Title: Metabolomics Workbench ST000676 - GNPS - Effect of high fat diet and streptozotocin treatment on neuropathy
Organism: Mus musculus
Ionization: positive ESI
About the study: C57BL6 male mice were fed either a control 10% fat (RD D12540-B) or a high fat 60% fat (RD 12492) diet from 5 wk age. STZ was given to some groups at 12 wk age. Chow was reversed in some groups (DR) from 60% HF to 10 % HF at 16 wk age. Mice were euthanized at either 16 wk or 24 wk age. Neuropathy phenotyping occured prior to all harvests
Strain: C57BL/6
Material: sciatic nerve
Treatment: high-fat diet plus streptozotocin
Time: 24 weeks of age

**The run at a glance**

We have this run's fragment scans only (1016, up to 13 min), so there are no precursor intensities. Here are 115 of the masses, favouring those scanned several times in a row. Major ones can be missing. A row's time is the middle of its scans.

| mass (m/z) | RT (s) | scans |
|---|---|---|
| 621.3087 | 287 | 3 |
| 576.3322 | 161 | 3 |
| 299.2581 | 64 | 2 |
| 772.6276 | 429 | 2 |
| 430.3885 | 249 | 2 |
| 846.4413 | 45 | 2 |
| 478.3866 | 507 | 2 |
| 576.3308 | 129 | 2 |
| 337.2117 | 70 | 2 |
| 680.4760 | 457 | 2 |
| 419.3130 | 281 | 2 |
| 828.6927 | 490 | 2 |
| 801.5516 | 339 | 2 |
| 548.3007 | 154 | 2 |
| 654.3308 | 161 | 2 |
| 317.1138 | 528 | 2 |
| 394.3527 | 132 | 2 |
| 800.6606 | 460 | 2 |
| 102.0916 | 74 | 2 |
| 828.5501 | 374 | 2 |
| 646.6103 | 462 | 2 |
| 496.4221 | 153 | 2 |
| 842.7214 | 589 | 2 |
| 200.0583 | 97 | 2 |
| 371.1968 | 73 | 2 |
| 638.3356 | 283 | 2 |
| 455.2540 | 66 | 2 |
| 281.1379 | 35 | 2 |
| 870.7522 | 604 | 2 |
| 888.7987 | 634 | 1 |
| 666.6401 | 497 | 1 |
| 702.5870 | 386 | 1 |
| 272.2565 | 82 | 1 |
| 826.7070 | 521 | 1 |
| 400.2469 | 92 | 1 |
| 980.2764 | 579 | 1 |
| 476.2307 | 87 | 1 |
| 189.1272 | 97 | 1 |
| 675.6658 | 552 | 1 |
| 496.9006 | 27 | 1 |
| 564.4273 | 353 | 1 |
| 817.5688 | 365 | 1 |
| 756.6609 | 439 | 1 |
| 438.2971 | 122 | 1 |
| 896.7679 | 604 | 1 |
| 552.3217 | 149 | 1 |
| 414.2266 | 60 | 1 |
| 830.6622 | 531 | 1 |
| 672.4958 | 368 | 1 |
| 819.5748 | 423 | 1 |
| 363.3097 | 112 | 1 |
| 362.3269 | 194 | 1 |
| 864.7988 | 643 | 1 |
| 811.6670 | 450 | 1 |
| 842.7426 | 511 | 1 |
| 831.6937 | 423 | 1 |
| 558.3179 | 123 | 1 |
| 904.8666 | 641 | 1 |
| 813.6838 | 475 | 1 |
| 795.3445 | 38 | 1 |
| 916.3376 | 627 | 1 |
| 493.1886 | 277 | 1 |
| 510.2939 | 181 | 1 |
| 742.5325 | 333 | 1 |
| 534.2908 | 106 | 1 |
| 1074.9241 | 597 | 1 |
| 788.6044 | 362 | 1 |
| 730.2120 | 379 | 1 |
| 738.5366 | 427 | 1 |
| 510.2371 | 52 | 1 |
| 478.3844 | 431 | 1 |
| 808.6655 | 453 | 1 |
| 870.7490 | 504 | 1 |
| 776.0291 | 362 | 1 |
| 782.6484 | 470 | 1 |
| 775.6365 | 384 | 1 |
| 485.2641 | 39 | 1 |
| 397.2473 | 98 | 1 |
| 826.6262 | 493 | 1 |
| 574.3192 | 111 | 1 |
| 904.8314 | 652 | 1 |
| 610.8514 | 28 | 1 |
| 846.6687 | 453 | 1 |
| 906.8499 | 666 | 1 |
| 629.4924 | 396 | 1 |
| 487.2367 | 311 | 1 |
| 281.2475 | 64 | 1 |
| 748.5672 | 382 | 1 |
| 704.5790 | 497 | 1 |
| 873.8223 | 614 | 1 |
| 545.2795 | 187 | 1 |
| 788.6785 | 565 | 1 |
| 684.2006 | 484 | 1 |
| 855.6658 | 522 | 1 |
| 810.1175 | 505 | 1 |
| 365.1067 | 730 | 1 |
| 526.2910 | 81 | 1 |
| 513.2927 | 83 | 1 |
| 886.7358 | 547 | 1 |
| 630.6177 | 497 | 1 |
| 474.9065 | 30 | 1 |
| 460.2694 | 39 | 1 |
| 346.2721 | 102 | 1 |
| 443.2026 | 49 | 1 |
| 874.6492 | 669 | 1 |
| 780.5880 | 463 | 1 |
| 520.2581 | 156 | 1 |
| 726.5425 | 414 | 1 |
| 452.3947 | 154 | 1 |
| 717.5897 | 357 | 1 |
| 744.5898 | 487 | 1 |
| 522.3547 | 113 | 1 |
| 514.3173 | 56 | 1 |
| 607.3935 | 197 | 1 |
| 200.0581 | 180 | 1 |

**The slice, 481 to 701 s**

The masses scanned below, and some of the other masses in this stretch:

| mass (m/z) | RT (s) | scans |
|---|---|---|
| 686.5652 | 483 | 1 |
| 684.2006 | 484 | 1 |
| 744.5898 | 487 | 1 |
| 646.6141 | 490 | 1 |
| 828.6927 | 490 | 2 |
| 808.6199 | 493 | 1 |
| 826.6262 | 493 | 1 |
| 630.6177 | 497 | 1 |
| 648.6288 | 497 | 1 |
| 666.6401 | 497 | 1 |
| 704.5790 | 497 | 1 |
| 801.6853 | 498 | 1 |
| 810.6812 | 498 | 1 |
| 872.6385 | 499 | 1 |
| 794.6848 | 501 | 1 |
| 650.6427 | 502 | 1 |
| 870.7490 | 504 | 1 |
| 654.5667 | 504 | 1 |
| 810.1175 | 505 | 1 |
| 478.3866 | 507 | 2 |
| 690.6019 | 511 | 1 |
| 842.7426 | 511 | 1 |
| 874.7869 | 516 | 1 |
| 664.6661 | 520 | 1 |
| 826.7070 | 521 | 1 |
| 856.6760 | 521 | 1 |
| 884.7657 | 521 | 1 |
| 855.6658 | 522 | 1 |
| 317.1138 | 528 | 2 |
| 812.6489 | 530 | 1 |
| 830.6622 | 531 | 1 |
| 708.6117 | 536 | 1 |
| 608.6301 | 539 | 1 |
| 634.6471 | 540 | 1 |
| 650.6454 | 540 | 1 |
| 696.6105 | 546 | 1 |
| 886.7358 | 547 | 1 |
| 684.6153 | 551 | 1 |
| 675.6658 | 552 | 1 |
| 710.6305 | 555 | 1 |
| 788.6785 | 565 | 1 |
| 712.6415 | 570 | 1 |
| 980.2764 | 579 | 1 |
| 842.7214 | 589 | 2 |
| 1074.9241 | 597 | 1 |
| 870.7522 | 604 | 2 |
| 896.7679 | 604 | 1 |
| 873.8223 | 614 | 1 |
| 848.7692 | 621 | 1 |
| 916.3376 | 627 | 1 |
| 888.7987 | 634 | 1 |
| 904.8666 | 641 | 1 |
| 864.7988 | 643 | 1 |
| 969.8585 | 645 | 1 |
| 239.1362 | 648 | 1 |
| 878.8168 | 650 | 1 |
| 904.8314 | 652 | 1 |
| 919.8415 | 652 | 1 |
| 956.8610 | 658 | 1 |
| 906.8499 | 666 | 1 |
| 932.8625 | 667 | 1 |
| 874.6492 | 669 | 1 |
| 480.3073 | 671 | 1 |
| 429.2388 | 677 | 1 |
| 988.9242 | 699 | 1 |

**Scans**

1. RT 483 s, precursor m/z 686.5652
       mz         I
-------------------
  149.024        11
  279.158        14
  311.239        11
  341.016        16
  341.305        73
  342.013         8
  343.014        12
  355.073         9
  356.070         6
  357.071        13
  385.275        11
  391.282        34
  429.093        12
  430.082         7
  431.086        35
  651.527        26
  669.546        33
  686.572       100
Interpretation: Best ion formula, uncertain: C43H76NO5+.
Peaks:
- m/z 149.024 C8H5O3+
- m/z 279.158 C16H23O4+
- m/z 341.305 C21H41O3+
- m/z 385.275 C25H37O3+
- m/z 391.282 C24H39O4+
- m/z 669.546 C43H73O5+ (NH3 lost)
- m/z 686.572 C43H76NO5+ precursor

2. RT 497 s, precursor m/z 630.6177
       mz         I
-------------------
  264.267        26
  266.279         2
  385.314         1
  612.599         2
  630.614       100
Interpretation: Level 4: C42H80NO2+.
Peaks:
- m/z 264.267 C18H34N+
- m/z 630.614 C42H80NO2+ precursor

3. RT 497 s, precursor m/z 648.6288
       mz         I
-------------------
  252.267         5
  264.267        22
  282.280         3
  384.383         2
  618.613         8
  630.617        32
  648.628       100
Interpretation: ceramide; Cer 18:1;O2/24:1; C42H81NO3; [M+H]+.
Peaks:
- m/z 252.267 C17H34N+
- m/z 264.267 C18H34N+
- m/z 282.280 C18H36NO+
- m/z 384.383 C24H50NO2+
- m/z 630.617 C42H80NO2+ (H2O lost)
- m/z 648.628 C42H82NO3+ precursor

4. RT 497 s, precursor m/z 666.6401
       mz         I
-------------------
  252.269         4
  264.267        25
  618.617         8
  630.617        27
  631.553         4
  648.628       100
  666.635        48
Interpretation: [M+H]+ of Cer 42:1;O3, C42H83NO4.
Peaks:
- m/z 252.269 C17H34N+
- m/z 264.267 C18H34N+
- m/z 618.617 C41H80NO2+ (CH4O2 lost)
- m/z 630.617 C42H80NO2+ (2 H2O lost)
- m/z 648.628 C42H82NO3+ (H2O lost)
- m/z 666.635 C42H84NO4+ precursor

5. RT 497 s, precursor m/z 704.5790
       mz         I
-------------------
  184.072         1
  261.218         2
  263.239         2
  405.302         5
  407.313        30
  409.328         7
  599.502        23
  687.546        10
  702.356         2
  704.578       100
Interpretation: Ion formula C43H78NO6+; adduct and structure open. Likely class: Glycerolipids.
Peaks:
- m/z 407.313 C25H43O4+
- m/z 409.328 C25H45O4+
- m/z 599.502 C39H67O4+ (C4H11NO2 lost)
- m/z 704.578 C43H78NO6+ precursor

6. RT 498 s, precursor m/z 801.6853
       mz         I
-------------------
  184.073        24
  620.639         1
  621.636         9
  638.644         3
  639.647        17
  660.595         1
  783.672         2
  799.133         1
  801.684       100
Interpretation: SM 41:1;O2, C46H93N2O6P, [M+H]+; sphingomyelin by its class-specific fragments.
Peaks:
- m/z 184.073 C5H15NO4P+
- m/z 638.644 C41H84NO3+ (C5H10NO3P lost)
- m/z 783.672 C46H92N2O5P+ (H2O lost)
- m/z 801.684 C46H94N2O6P+ precursor

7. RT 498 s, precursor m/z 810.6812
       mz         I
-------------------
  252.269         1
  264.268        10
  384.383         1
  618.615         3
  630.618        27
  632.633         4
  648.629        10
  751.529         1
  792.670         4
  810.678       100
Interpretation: Lipid: HexCer 18:1;O2/24:1 (C48H91NO8, [M+H]+). Double-bond positions are not determined.
Peaks:
- m/z 252.269 C17H34N+
- m/z 264.268 C18H34N+
- m/z 384.383 C24H50NO2+
- m/z 618.615 C41H80NO2+ (C7H12O6 lost)
- m/z 630.618 C42H80NO2+ (C6H12O6 lost)
- m/z 632.633 C42H82NO2+ (C6H10O6 lost)
- m/z 648.629 C42H82NO3+ (C6H10O5 lost)
- m/z 792.670 C48H90NO7+ (H2O lost)
- m/z 810.678 C48H92NO8+ precursor

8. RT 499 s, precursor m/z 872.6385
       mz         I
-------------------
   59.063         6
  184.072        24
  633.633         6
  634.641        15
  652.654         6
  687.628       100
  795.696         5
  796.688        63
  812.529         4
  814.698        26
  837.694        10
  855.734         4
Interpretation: phosphatidylserine; PS 42:2; C48H90NO10P; [M+H]+.
Peaks:
- m/z 633.633 C46H81+
- m/z 687.628 C45H83O4+ (C3H8NO6P lost)

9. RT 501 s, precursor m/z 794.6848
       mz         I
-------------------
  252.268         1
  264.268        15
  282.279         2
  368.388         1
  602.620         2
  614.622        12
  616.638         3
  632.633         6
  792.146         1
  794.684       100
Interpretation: Likely formula C48H93NO8 ([M+H-H2O]+, ion C48H92NO7+). Likely class: Sphingolipids.
Peaks:
- m/z 252.268 C17H34N+
- m/z 264.268 C18H34N+
- m/z 282.279 C18H36NO+
- m/z 368.388 C24H50NO+
- m/z 602.620 C41H80NO+ (C7H12O6 lost)
- m/z 614.622 C42H80NO+ (C6H12O6 lost)
- m/z 616.638 C42H82NO+ (C6H10O6 lost)
- m/z 632.633 C42H82NO2+ (C6H10O5 lost)
- m/z 794.684 C48H92NO7+ precursor

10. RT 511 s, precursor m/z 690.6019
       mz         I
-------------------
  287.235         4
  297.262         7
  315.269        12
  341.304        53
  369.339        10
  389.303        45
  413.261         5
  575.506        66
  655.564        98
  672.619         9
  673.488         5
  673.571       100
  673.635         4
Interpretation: Ion formula C43H80NO5+; adduct and structure open. Likely class: Glycerolipids.
Peaks:
- m/z 287.235 C20H31O+
- m/z 315.269 C22H35O+
- m/z 341.304 C21H41O3+
- m/z 389.303 C25H41O3+
- m/z 655.564 C43H75O4+ (H2O + NH3 lost)
- m/z 673.571 C43H77O5+ (NH3 lost)

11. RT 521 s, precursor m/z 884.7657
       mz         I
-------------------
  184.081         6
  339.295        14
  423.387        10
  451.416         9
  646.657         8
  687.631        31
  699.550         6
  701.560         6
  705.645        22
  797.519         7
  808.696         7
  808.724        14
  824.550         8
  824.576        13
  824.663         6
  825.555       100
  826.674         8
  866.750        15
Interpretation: Best ion formula, uncertain: C56H102NO6+.

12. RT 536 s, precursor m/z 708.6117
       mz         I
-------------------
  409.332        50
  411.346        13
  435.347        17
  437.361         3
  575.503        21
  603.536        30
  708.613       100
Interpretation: [M+NH4]+ of TG 40:2, C43H78O6 (rule-based lipid annotation).
Peaks:
- m/z 409.332 C25H45O4+
- m/z 411.346 C25H47O4+
- m/z 435.347 C27H47O4+
- m/z 437.361 C27H49O4+
- m/z 575.503 C37H67O4+ (C6H15NO2 lost)
- m/z 603.536 C39H71O4+ (C4H11NO2 lost)
- m/z 708.613 C43H82NO6+ precursor

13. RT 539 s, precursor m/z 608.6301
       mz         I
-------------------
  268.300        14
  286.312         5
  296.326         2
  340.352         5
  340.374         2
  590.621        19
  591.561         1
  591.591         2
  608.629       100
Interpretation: Likely formula C40H81NO2 ([M+H]+, ion C40H82NO2+). Likely class: Fatty Acyls.
Peaks:
- m/z 268.300 C18H38N+
- m/z 590.621 C40H80NO+ (H2O lost)
- m/z 608.629 C40H82NO2+ precursor

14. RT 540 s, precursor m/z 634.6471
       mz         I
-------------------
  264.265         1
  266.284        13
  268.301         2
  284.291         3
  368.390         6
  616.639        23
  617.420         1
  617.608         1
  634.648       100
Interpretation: Ion formula C42H84NO2+; adduct and structure open.
Peaks:
- m/z 266.284 C18H36N+
- m/z 368.390 C24H50NO+
- m/z 616.639 C42H82NO+ (H2O lost)
- m/z 634.648 C42H84NO2+ precursor

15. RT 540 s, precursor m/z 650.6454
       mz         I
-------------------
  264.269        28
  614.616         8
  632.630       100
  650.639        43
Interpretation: Likely formula C42H83NO3 ([M+H]+, ion C42H84NO3+). Likely class: Sphingolipids.
Peaks:
- m/z 264.269 C18H34N+
- m/z 632.630 C42H82NO2+ (H2O lost)
- m/z 650.639 C42H84NO3+ precursor

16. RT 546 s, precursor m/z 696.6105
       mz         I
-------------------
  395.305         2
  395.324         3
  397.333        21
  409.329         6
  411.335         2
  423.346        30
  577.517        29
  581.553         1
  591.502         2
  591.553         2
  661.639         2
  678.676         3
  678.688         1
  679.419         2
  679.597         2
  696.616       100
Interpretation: Likely formula C42H78O6 ([M+NH4]+, ion C42H82NO6+). Likely class: Glycerolipids.
Peaks:
- m/z 409.329 C25H45O4+
- m/z 423.346 C26H47O4+
- m/z 577.517 C37H69O4+ (C5H13NO2 lost)
- m/z 696.616 C42H82NO6+ precursor

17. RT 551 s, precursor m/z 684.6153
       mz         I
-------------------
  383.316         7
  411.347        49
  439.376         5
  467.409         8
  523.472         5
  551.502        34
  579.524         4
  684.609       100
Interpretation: Lipid: TG 38:0 (C41H78O6, [M+NH4]+). Sum composition; the individual chains are not resolved.
Peaks:
- m/z 383.316 C23H43O4+
- m/z 411.347 C25H47O4+
- m/z 439.376 C27H51O4+
- m/z 467.409 C29H55O4+
- m/z 523.472 C33H63O4+ (C8H19NO2 lost)
- m/z 551.502 C35H67O4+ (C6H15NO2 lost)
- m/z 684.609 C41H82NO6+ precursor

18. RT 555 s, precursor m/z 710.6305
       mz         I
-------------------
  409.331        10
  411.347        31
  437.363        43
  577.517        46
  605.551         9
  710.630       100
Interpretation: triacylglycerol; TG 40:1; C43H80O6; [M+NH4]+.
Peaks:
- m/z 409.331 C25H45O4+
- m/z 411.347 C25H47O4+
- m/z 437.363 C27H49O4+
- m/z 577.517 C37H69O4+ (C6H15NO2 lost)
- m/z 605.551 C39H73O4+ (C4H11NO2 lost)
- m/z 710.630 C43H84NO6+ precursor

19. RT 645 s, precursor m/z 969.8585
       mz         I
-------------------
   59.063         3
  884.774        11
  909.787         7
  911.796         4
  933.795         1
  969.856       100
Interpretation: Ion formula C61H113N2O6+; adduct and structure open. Another ion of the same compound would help confirm this.
Peaks:
- m/z 884.774 C56H102NO6+ (C5H11N lost)
- m/z 909.787 C59H105O6+ (C2H8N2 lost)
- m/z 911.796 C58H105NO6+•
- m/z 969.856 C61H113N2O6+ precursor

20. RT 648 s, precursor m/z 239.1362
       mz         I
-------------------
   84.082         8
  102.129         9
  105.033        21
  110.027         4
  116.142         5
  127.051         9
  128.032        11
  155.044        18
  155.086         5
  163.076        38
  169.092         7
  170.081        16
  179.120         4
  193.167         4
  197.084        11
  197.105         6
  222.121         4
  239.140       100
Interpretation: By mass alone: 155.044 C6H7N2O3+.

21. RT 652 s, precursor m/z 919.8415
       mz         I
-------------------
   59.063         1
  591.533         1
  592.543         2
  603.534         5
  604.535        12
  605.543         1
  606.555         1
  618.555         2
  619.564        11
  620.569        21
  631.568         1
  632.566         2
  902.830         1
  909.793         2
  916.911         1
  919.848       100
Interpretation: Best ion formula, uncertain: C57H111N2O6+. Another ion of the same compound would help confirm this.
Peaks:
- m/z 603.534 C39H71O4+
- m/z 605.543 C34H73N2O6+
- m/z 631.568 C41H75O4+
- m/z 919.848 C57H111N2O6+ precursor

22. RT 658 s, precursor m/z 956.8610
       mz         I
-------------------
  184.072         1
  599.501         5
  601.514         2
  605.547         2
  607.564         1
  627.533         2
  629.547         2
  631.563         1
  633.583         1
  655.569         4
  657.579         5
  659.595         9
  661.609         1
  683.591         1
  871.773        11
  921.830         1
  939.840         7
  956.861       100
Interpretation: Ion formula C61H114NO6+; adduct and structure open. Likely class: Glycerolipids.
Peaks:
- m/z 599.501 C39H67O4+
- m/z 601.514 C39H69O4+
- m/z 605.547 C39H73O4+
- m/z 607.564 C39H75O4+
- m/z 627.533 C41H71O4+
- m/z 629.547 C41H73O4+
- m/z 631.563 C41H75O4+
- m/z 633.583 C41H77O4+
- m/z 657.579 C43H77O4+
- m/z 659.595 C43H79O4+
- m/z 661.609 C43H81O4+
- m/z 871.773 C56H103O6+ (C5H11N lost)
- m/z 921.830 C61H109O5+ (H2O + NH3 lost)
- m/z 939.840 C61H111O6+ (NH3 lost)
- m/z 956.861 C61H114NO6+ precursor

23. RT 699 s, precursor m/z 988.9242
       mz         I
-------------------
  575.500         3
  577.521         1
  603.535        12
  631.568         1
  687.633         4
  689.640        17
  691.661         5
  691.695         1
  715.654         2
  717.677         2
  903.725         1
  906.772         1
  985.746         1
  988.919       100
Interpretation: Ion formula C63H122NO6+; adduct and structure open. Likely class: Glycerolipids.
Peaks:
- m/z 575.500 C37H67O4+
- m/z 603.535 C39H71O4+
- m/z 631.568 C41H75O4+
- m/z 689.640 C45H85O4+
- m/z 691.661 C45H87O4+
- m/z 691.695 C46H91O3+
- m/z 715.654 C47H87O4+
- m/z 717.677 C47H89O4+
- m/z 988.919 C63H122NO6+ precursor

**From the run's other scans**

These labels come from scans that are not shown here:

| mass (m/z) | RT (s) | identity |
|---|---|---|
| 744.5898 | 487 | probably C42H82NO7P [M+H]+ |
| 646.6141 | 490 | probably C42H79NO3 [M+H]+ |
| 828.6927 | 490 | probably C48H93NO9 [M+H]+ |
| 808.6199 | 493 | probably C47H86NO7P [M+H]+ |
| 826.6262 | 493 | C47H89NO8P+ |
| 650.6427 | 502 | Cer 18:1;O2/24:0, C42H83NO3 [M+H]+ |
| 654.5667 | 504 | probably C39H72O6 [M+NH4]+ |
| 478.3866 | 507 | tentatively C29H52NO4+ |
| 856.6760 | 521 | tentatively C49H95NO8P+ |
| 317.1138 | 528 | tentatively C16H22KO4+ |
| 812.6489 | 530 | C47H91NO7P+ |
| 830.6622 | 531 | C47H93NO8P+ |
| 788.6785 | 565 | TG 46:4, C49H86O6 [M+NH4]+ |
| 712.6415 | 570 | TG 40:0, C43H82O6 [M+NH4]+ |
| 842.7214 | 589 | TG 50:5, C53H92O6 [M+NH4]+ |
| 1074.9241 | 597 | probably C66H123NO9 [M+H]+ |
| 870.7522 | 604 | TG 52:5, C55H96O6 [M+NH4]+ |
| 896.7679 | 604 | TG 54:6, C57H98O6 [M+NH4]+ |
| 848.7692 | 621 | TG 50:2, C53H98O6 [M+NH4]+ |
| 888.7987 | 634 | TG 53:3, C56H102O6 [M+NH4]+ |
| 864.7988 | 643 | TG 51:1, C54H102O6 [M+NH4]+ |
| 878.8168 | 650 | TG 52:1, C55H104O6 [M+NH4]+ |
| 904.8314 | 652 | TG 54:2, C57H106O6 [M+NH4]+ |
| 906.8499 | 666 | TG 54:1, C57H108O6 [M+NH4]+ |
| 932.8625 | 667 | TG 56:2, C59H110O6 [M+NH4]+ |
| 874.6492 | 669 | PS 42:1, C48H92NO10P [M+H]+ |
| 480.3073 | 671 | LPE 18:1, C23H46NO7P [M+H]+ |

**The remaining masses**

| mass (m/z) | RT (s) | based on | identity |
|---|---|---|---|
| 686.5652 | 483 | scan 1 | tentatively C43H76NO5+ |
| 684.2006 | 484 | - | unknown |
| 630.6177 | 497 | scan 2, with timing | probably [M+H-H2O]+ of the molecule that gives 648.6288 (Cer 18:1;O2/24:1) |
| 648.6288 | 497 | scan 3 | Cer 18:1;O2/24:1, C42H81NO3 [M+H]+ |
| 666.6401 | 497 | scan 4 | Cer 42:1;O3, C42H83NO4 [M+H]+ |
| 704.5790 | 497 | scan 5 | C43H78NO6+ |
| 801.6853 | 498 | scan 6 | SM 41:1;O2, C46H93N2O6P [M+H]+ |
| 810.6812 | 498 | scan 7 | HexCer 18:1;O2/24:1, C48H91NO8 [M+H]+ |
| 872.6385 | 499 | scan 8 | PS 42:2, C48H90NO10P [M+H]+ |
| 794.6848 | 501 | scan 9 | probably C48H93NO8 [M+H-H2O]+ |
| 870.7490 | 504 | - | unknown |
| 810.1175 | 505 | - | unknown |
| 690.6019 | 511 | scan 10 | C43H80NO5+ |
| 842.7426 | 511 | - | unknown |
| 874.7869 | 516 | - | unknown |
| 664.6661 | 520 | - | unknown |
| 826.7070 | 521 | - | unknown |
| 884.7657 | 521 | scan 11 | tentatively C56H102NO6+ |
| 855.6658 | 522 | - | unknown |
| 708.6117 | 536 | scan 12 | TG 40:2, C43H78O6 [M+NH4]+ |
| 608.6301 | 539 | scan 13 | probably C40H81NO2 [M+H]+ |
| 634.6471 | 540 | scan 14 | C42H84NO2+ |
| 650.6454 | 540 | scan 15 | probably C42H83NO3 [M+H]+ |
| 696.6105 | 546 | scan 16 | probably C42H78O6 [M+NH4]+ |
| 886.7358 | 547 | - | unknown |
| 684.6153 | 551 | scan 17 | TG 38:0, C41H78O6 [M+NH4]+ |
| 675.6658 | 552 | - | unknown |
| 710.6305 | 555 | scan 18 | TG 40:1, C43H80O6 [M+NH4]+ |
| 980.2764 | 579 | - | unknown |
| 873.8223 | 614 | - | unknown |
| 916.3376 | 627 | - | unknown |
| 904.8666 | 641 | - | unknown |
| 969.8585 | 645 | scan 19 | probably C61H113N2O6+ |
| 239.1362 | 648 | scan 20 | unknown |
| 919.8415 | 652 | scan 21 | tentatively C57H111N2O6+ |
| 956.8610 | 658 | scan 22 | C61H114NO6+ |
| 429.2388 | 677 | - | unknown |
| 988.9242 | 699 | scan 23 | C63H122NO6+ |

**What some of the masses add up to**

- At 497 s, 2 masses probably come from one molecule, Cer 18:1;O2/24:1 (C42H81NO3): 648.6288 [M+H]+ and 630.6177 [M+H-H2O]+.